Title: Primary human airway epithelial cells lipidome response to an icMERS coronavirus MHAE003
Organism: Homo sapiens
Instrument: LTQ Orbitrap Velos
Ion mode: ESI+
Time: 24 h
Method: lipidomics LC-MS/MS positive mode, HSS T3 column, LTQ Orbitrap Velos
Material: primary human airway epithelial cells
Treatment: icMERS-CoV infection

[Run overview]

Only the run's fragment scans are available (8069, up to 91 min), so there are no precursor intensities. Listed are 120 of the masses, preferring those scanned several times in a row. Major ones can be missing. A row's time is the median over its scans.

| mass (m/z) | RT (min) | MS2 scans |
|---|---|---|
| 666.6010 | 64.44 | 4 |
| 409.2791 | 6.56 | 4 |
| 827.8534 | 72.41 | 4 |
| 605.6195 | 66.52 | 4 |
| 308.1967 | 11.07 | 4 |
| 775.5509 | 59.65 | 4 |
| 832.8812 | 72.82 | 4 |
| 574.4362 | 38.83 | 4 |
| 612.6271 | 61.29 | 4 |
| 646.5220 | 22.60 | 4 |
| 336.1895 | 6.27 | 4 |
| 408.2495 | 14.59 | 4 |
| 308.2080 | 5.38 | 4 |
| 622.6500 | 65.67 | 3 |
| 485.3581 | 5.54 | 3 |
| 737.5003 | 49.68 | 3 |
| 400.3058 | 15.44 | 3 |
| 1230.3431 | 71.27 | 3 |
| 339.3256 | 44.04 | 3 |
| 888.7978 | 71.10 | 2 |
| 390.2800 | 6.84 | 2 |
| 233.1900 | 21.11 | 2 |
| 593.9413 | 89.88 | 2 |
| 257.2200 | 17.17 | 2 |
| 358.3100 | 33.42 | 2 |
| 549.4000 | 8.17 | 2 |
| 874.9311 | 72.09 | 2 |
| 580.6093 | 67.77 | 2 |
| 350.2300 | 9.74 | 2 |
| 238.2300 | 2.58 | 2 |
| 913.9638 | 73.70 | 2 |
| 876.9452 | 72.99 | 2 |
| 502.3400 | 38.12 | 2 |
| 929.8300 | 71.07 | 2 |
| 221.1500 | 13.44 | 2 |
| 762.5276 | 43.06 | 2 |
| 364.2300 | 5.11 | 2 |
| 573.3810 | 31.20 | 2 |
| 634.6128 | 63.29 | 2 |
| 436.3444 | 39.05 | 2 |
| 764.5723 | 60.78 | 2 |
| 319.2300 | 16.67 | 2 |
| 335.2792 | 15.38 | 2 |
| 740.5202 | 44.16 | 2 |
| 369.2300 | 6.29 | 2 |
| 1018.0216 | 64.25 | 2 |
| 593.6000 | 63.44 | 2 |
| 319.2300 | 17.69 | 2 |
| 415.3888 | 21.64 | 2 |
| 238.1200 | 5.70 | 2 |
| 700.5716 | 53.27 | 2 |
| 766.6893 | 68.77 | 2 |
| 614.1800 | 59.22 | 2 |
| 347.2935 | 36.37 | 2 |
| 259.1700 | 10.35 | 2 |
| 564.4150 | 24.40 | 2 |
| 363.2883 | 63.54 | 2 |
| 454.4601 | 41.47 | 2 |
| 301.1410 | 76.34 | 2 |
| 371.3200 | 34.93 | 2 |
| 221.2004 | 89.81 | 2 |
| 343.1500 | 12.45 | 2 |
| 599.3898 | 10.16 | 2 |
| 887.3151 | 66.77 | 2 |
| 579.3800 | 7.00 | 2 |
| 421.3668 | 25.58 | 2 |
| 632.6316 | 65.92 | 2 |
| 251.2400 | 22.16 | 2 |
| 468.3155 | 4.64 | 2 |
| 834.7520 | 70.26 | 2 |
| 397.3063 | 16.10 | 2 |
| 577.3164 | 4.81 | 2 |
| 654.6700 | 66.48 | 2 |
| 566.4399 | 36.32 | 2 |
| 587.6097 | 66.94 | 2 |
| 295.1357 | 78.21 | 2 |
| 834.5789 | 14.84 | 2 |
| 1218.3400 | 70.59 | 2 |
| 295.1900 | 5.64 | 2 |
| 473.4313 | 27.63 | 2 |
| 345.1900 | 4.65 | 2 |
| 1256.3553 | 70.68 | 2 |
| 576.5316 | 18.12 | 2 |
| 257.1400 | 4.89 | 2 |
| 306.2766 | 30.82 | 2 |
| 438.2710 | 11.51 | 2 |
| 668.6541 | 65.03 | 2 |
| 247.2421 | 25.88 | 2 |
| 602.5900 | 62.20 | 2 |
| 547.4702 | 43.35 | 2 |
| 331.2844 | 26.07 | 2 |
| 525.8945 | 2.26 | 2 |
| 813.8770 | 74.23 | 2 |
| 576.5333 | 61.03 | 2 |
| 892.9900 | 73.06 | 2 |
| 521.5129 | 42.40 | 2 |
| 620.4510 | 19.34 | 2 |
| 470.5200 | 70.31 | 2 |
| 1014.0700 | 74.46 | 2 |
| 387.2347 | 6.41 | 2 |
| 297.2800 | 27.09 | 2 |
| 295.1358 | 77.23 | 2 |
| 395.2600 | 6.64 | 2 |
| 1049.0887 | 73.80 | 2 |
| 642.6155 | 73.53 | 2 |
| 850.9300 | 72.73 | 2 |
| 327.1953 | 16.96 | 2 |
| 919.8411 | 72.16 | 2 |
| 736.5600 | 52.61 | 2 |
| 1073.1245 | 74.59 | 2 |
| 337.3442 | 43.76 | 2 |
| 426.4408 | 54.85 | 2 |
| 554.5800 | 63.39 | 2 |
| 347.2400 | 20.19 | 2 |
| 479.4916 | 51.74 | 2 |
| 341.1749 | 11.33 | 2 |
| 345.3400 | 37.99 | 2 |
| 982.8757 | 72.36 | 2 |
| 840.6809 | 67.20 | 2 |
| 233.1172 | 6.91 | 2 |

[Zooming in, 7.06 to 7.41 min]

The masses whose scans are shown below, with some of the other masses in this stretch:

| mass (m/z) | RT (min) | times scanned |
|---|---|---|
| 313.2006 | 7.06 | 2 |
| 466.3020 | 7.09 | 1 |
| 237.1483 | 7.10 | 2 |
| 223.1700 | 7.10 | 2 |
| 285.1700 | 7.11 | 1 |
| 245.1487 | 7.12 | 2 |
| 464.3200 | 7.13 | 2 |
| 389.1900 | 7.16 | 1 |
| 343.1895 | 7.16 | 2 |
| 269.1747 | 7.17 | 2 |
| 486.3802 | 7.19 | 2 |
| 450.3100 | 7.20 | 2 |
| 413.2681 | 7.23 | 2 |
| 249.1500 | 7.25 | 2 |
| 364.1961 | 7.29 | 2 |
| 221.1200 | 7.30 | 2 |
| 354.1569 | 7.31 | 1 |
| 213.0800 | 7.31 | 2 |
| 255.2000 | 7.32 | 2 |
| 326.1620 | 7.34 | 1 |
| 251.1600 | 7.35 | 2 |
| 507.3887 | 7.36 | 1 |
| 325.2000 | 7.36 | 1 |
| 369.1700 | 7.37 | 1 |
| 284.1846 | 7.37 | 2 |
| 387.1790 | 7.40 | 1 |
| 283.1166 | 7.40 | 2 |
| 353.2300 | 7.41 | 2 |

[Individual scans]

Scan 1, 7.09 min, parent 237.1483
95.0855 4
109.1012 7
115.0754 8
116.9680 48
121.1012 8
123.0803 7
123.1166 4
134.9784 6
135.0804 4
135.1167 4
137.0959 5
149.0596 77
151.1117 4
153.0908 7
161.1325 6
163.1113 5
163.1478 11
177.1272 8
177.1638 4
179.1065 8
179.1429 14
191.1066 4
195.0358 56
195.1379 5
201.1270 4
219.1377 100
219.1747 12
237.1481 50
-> Likely formula C14H20O3 ([M+H]+, ion C14H21O3+). Confidence 0.97. Class: Organooxygen compounds.
Peak assignments: 237.1481 C14H21O3+ precursor | 219.1377 C14H19O2+ (loss of H2O) | 201.1270 C14H17O+ (loss of 2 H2O) | 195.1379 C12H19O2+ (loss of C2H2O) | 191.1066 C12H15O2+ (loss of C2H6O) | 179.1429 C12H19O+ (loss of C2H2O2) | 179.1065 C11H15O2+ (loss of C3H6O) | 177.1272 C12H17O+ (loss of C2H4O2) | 163.1478 C12H19+ (loss of C2H2O3) | 163.1113 C11H15O+ (loss of C3H6O2) | 161.1325 C12H17+ (loss of C2H4O3) | 153.0908 C9H13O2+ (loss of C5H8O) | 151.1117 C10H15O+ (loss of C4H6O2) | 149.0596 C9H9O2+ (loss of C5H12O) | 137.0959 C9H13O+ (loss of C5H8O2) | 135.0804 C9H11O+ (loss of C5H10O2) | 123.1166 C9H15+ (loss of C5H6O3) | 123.0803 C8H11O+ (loss of C6H10O2) | 121.1012 C9H13+ (loss of C5H8O3) | 115.0754 C6H11O2+ (loss of C8H10O) | 109.1012 C8H13+ (loss of C6H8O3)

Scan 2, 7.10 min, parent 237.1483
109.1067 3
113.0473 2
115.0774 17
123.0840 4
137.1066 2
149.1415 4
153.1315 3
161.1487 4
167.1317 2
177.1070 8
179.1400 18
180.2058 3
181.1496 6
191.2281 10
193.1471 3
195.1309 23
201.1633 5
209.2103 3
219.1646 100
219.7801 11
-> Ion formula C14H21O3+; adduct and structure open. This scan alone may not settle the call. Some main peaks are unassigned, so the spectrum may be mixed.

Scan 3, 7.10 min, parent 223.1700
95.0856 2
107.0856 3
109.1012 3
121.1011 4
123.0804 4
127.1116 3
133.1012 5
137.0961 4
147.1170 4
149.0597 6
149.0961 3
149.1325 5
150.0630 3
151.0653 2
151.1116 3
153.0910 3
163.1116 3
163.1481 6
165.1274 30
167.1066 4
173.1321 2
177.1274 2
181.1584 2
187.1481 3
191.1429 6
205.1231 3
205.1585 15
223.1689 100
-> Likely formula C14H22O2 ([M+H]+, ion C14H23O2+). Confidence 0.95.
Peak assignments: 223.1689 C14H23O2+ precursor | 205.1585 C14H21O+ (loss of H2O) | 191.1429 C13H19O+ (loss of CH4O) | 187.1481 C14H19+ (loss of 2 H2O) | 181.1584 C12H21O+ (loss of C2H2O) | 177.1274 C12H17O+ (loss of C2H6O) | 173.1321 C13H17+ | 167.1066 C10H15O2+ (loss of C4H8) | 165.1274 C11H17O+ (loss of C3H6O) | 163.1481 C12H19+ (loss of C2H4O2) | 163.1116 C11H15O+ (loss of C3H8O) | 153.0910 C9H13O2+ (loss of C5H10) | 151.1116 C10H15O+ (loss of C4H8O) | 149.1325 C11H17+ (loss of C3H6O2) | 149.0961 C10H13O+ (loss of C4H10O) | 147.1170 C11H15+ (loss of C3H8O2) | 137.0961 C9H13O+ (loss of C5H10O) | 133.1012 C10H13+ (loss of C4H10O2) | 127.1116 C8H15O+ (loss of C6H8O) | 123.0804 C8H11O+ (loss of C6H12O) | 121.1011 C9H13+ (loss of C5H10O2) | 109.1012 C8H13+ (loss of C6H10O2) | 107.0856 C8H11+ (loss of C6H12O2) | 95.0856 C7H11+ (loss of C7H12O2)

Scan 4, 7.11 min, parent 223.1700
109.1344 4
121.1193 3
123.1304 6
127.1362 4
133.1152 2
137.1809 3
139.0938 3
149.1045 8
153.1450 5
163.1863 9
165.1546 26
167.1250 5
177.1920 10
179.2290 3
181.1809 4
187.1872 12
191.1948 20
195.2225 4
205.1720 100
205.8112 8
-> Ion formula C14H23O2+; adduct and structure open. This scan alone may not settle the call. Some main peaks are unassigned, so the spectrum may be mixed.

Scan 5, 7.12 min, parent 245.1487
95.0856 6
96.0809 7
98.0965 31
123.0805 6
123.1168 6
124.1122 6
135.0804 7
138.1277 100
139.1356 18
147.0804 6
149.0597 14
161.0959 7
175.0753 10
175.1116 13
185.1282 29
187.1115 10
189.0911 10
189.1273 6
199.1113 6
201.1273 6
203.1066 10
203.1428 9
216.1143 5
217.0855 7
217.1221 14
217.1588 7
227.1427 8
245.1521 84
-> Tentative composition C14H22NaO2+. Another ion of the same compound would help confirm this.

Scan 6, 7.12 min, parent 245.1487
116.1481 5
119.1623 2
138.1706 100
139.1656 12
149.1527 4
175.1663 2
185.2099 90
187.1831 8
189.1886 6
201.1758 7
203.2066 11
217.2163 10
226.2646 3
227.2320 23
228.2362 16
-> Tentative composition C11H21N2O4+. This scan alone may not settle the call. Some main peaks are unassigned, so the spectrum may be mixed.

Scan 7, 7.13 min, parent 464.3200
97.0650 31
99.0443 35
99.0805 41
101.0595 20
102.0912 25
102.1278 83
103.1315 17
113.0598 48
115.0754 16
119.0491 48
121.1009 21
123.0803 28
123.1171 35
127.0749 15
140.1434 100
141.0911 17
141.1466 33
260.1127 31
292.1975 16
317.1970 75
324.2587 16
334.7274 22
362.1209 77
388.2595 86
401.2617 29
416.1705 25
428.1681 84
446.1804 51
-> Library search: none. No formula scored well. By mass alone: 140.1434 C9H18N+, 123.1171 C9H15+, 121.1009 C9H13+, 102.1278 C6H16N+.

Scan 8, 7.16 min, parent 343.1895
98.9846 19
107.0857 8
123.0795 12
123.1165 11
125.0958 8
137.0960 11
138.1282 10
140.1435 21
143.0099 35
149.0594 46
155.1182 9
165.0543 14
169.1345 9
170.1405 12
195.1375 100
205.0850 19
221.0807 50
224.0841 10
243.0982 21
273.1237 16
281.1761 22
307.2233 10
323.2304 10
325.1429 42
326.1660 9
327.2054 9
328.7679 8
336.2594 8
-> Tentative composition C14H32O7P+. This scan alone may not settle the call. Confidence 0.66.
Peak assignments: 273.1237 C13H22O4P+ | 243.0982 C8H20O6P+ (loss of C6H12O) | 195.1375 C12H19O2+ | 165.0543 C9H9O3+ | 149.0594 C9H9O2+ | 143.0099 C2H8O5P+ | 137.0960 C9H13O+ | 125.0958 C8H13O+ | 123.1165 C9H15+ | 123.0795 C8H11O+ | 107.0857 C8H11+ | 98.9846 H4O4P+

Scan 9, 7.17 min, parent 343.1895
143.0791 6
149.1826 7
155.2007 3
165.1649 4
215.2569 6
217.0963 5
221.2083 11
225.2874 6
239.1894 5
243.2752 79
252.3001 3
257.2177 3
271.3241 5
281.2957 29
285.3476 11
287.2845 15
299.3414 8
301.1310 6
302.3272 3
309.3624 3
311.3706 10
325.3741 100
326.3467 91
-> Tentative composition C14H32O7P+. This scan alone may not settle the call. Some main peaks are unassigned, so the spectrum may be mixed.

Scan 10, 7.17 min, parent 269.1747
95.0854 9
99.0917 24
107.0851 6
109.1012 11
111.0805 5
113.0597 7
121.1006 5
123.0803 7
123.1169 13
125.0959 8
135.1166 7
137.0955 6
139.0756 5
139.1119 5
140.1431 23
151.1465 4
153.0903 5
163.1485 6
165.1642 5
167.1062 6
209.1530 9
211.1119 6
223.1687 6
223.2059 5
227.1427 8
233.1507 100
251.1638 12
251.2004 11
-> Tentative composition C15H25O4+. Another ion of the same compound would help confirm this.

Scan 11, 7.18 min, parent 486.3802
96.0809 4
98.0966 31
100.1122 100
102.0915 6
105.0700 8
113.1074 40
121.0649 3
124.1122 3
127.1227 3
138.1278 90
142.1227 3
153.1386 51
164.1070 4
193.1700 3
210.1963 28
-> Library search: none. No formula scored well. By mass alone: 153.1386 C9H17N2+, 138.1278 C9H16N+, 113.1074 C6H13N2+, 105.0700 C8H9+, 100.1122 C6H14N+, 98.0966 C6H12N+.

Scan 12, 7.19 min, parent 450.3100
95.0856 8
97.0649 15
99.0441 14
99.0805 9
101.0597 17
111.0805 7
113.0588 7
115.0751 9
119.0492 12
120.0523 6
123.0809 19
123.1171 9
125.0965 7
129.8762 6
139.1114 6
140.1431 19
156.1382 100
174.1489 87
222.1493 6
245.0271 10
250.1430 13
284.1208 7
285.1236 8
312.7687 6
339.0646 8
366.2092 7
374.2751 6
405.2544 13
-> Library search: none. Candidate ion formulas, none certain: C28H40N3O2+ 0.34. Neutral losses: C2H7N to 405.2544. By mass alone: 140.1431 C9H18N+, 125.0965 C8H13O+, 123.1171 C9H15+, 123.0809 C8H11O+, 95.0856 C7H11+.

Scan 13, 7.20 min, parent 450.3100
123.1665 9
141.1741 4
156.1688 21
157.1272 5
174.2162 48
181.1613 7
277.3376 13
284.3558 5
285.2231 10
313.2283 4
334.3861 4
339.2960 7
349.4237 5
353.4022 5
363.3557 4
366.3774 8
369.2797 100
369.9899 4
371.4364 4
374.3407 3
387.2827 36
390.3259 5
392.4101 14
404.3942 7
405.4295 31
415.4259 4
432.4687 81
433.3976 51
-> Tentative composition C28H40N3O2+. Some main peaks are unassigned, so the spectrum may be mixed.

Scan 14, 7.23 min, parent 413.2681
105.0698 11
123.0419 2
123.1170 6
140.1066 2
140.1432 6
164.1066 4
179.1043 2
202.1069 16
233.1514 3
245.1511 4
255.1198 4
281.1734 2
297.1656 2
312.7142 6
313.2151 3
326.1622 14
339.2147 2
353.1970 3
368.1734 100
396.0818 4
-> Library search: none. No formula scored well. By mass alone: 140.1432 C9H18N+, 123.1170 C9H15+, 105.0698 C8H9+.

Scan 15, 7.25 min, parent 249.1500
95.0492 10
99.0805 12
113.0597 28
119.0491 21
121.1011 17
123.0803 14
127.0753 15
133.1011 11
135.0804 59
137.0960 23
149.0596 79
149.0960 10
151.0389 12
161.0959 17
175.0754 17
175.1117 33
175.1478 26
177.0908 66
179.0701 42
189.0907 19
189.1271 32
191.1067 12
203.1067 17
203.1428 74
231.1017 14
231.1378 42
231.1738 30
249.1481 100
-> Likely formula C15H20O3 ([M+H]+, ion C15H21O3+). Confidence 0.71.
Peak assignments: 249.1481 C15H21O3+ precursor | 231.1378 C15H19O2+ (loss of H2O) | 203.1428 C14H19O+ (loss of CH2O2) | 203.1067 C13H15O2+ (loss of C2H6O) | 191.1067 C12H15O2+ (loss of C3H6O) | 189.1271 C13H17O+ (loss of C2H4O2) | 189.0907 C12H13O2+ (loss of C3H8O) | 179.0701 C10H11O3+ (loss of C5H10) | 177.0908 C11H13O2+ (loss of C4H8O) | 175.1478 C13H19+ (loss of C2H2O3) | 175.1117 C12H15O+ (loss of C3H6O2) | 175.0754 C11H11O2+ (loss of C4H10O) | 161.0959 C11H13O+ (loss of C4H8O2) | 151.0389 C8H7O3+ (loss of C7H14) | 149.0960 C10H13O+ (loss of C5H8O2) | 149.0596 C9H9O2+ (loss of C6H12O) | 137.0960 C9H13O+ (loss of C6H8O2) | 135.0804 C9H11O+ (loss of C6H10O2) | 133.1011 C10H13+ (loss of C5H8O3) | 127.0753 C7H11O2+ (loss of C8H10O) | 123.0803 C8H11O+ (loss of C7H10O2) | 121.1011 C9H13+ (loss of C6H8O3) | 119.0491 C8H7O+ (loss of C7H14O2) | 113.0597 C6H9O2+ (loss of C9H12O) | 99.0805 C6H11O+ (loss of C9H10O2) | 95.0492 C6H7O+ (loss of C9H14O2)

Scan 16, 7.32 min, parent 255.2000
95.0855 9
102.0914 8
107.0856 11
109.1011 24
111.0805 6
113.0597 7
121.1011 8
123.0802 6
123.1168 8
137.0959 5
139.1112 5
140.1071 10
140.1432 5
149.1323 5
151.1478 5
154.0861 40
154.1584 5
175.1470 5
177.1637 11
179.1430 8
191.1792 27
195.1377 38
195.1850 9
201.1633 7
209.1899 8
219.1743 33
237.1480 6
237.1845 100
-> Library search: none. No formula scored well.

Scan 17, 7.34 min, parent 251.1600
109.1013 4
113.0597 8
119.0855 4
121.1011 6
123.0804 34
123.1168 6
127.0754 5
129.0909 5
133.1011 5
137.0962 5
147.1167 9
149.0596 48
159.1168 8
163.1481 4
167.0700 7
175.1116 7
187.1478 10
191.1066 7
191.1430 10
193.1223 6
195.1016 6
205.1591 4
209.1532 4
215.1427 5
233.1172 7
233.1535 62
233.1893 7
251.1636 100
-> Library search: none. No formula scored well. By mass alone: 123.1168 C9H15+, 109.1013 C8H13+.

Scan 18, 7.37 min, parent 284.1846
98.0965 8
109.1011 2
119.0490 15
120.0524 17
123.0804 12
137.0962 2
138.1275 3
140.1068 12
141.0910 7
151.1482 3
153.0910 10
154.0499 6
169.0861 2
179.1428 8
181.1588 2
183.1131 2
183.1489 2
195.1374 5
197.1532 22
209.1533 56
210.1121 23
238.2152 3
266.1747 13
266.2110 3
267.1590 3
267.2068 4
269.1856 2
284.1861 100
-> Ion formula C15H26NO4+; adduct and structure open. Confidence 1.00.
Peak assignments: 284.1861 C15H26NO4+ precursor | 267.1590 C15H23O4+ (loss of NH3) | 266.1747 C15H24NO3+ (loss of H2O) | 210.1121 C11H16NO3+ (loss of C4H10O) | 209.1533 C13H21O2+ (loss of C2H5NO2) | 197.1532 C12H21O2+ (loss of C3H5NO2) | 195.1374 C12H19O2+ (loss of C3H7NO2) | 179.1428 C12H19O+ (loss of C3H7NO3) | 154.0499 C7H8NO3+ (loss of C8H18O) | 153.0910 C9H13O2+ (loss of C6H13NO2) | 151.1482 C11H19+ (loss of C4H7NO4) | 141.0910 C8H13O2+ (loss of C7H13NO2) | 140.1068 C8H14NO+ (loss of C7H12O3) | 138.1275 C9H16N+ (loss of C6H10O4) | 123.0804 C8H11O+ (loss of C7H15NO3) | 119.0490 C8H7O+ | 98.0965 C6H12N+ (loss of C9H14O4)

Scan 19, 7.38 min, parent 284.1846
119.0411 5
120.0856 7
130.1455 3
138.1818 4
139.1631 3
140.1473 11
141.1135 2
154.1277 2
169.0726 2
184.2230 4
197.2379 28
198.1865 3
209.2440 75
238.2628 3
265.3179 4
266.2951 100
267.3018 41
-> Ion formula C15H26NO4+; adduct and structure open. This scan alone may not settle the call. Some main peaks are unassigned, so the spectrum may be mixed.

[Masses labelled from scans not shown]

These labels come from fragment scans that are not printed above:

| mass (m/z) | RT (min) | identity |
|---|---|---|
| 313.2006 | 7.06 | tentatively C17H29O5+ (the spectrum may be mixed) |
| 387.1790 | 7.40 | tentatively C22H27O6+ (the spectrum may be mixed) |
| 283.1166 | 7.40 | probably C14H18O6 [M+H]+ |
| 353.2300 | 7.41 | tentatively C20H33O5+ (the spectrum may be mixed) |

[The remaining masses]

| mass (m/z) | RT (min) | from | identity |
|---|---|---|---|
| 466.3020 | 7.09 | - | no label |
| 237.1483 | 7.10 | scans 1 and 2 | probably C14H20O3 [M+H]+ |
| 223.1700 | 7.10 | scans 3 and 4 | probably C14H22O2 [M+H]+ |
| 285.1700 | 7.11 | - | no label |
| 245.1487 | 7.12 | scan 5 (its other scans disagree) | tentatively C14H22NaO2+ |
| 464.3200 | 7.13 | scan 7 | no label |
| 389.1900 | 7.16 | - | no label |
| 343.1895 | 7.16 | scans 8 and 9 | tentatively C14H32O7P+ |
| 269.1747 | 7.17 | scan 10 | tentatively C15H25O4+ |
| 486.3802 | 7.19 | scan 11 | no label |
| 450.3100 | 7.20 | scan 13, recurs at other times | tentatively C28H40N3O2+ (the spectrum may be mixed) (perhaps background, or a peak's tail) |
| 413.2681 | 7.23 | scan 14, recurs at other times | no label (perhaps background, or a peak's tail) |
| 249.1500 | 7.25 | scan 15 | probably C15H20O3 [M+H]+ |
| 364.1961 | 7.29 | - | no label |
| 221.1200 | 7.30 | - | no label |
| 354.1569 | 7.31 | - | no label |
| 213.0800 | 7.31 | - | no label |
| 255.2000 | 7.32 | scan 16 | no label |
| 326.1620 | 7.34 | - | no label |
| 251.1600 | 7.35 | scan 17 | no label |
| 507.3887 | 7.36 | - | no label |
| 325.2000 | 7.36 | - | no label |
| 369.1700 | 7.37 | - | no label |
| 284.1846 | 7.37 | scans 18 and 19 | C15H26NO4+ |